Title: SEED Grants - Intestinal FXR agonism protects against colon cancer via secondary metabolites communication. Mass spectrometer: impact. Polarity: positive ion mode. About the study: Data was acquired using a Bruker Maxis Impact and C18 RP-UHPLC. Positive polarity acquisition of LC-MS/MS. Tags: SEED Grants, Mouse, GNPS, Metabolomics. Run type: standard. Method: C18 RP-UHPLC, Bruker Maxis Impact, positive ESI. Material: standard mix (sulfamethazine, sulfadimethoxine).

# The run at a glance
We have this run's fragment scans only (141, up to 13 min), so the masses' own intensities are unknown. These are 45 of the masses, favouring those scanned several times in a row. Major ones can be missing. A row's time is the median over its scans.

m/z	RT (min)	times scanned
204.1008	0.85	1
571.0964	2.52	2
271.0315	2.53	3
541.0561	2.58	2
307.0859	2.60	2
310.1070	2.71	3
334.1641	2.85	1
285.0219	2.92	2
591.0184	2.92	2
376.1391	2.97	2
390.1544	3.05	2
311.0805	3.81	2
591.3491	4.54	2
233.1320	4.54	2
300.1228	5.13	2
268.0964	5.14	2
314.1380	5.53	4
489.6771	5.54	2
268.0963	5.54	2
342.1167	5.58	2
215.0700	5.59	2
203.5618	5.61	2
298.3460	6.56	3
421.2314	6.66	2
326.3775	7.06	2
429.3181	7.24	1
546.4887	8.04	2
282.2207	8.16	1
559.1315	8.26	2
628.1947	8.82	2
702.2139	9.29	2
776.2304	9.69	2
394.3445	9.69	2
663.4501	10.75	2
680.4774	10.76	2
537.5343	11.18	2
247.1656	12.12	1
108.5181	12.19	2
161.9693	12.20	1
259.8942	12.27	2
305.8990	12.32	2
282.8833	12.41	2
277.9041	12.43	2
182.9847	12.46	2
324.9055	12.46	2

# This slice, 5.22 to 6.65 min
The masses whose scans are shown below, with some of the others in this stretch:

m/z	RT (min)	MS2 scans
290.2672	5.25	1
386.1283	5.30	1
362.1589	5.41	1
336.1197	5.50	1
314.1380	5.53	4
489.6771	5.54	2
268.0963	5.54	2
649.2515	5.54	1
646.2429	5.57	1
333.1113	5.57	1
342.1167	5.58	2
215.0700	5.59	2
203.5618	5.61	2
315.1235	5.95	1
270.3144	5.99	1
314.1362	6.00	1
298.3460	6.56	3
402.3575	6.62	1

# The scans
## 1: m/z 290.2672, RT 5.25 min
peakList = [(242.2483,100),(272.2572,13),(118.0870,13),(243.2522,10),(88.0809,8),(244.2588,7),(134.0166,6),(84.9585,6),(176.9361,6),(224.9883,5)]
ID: Candidate ion formulas, none certain: C16H36NO3+, score 0.36. Mass differences fit H2O to 272.2572.

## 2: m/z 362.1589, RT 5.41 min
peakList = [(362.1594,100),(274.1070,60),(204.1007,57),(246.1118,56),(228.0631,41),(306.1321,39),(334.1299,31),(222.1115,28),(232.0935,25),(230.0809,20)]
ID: C19H24NO6+; most likely C19H23NO6 as [M+H]+. No structure assigned.
Peaks:
362.1594 C19H24NO6+ precursor
306.1321 C16H20NO5+ (C3H4O lost)
274.1070 C15H16NO4+ (C4H8O2 lost)
246.1118 C14H16NO3+
230.0809 C13H12NO3+
228.0631 C10H12O6+•
222.1115 C12H16NO3+
204.1007 C12H14NO2+

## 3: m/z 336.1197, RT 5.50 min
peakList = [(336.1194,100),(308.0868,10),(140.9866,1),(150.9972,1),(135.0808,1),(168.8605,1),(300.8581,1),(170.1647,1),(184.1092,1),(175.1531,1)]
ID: The ion is C18H19NNaO4+. Another ion of the same compound would help confirm this.

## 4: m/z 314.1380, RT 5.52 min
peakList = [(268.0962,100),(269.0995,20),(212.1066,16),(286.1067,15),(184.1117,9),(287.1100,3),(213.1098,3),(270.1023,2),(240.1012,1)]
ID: [M+H]+ of C18H19NO4, probably Coumarin 314, CCOC(=O)c1cc2cc3c4c(c2oc1=O)CCCN4CCC3. Class: Coumarins and derivatives.
Ranked candidates for C18H19NO4 [M+H]+:
89% Coumarin 314, CCOC(=O)c1cc2cc3c4c(c2oc1=O)CCCN4CCC3
11% other
Peaks:
286.1067 C16H16NO4+ (C2H4 lost)
268.0962 C16H14NO3+ (C2H6O lost)
212.1066 C14H14NO+
184.1117 C13H14N+

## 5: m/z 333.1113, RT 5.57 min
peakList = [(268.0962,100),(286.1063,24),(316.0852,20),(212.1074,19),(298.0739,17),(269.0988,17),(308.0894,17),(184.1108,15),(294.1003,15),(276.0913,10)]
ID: Reads as metal adduct ion.

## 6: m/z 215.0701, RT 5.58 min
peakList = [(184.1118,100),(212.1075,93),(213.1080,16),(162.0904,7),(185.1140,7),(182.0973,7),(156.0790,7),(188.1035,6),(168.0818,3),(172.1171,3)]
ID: Ion formula probably C13H11O3+. The call may need more than this one scan. Some main peaks are unassigned, so the spectrum may be mixed.

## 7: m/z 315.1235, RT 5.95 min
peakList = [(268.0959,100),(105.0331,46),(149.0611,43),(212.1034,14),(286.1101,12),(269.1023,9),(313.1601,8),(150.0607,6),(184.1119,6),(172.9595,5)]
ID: Ion formula probably C18H19O5+. Some main peaks are unassigned, so the spectrum may be mixed.

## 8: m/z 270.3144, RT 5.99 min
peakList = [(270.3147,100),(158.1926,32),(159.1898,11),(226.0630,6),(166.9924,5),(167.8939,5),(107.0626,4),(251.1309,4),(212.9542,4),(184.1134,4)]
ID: The ion is C18H40N+. A better scan would help confirm this.

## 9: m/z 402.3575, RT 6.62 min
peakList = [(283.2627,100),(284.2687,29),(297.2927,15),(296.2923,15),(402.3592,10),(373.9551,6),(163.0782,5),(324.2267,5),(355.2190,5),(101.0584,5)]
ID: Ion formula probably C23H48NO4+.
Peaks:
402.3592 C23H48NO4+ precursor
283.2627 C18H35O2+

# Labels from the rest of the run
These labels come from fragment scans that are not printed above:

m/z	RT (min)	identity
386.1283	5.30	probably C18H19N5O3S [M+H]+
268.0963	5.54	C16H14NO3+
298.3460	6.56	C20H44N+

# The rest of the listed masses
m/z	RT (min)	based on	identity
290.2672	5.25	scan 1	unlabelled
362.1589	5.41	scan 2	probably C19H23NO6 [M+H]+
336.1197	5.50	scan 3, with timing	probably [M+Na]+ of the molecule that gives 314.1380 (likely Coumarin 314), usually a lab contaminant
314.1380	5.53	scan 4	likely Coumarin 314, C18H19NO4 [M+H]+, usually a lab contaminant
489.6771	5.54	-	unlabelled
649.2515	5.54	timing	probably [2M+Na]+ of the molecule that gives 314.1380 (likely Coumarin 314), usually a lab contaminant
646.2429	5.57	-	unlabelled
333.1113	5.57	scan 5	probably a metal adduct ion
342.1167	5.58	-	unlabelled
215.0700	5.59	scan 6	tentatively C13H11O3+ (the spectrum may be mixed)
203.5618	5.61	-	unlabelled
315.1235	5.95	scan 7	tentatively C18H19O5+ (the spectrum may be mixed)
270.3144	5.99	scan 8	probably C18H40N+
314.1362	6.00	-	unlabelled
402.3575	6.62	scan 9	tentatively C23H48NO4+

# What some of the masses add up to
- At 5.53 min, 3 masses probably come from one molecule, likely Coumarin 314 (C18H19NO4), usually a lab contaminant: 314.1380 [M+H]+, 336.1197 [M+Na]+ and 649.2515 [2M+Na]+.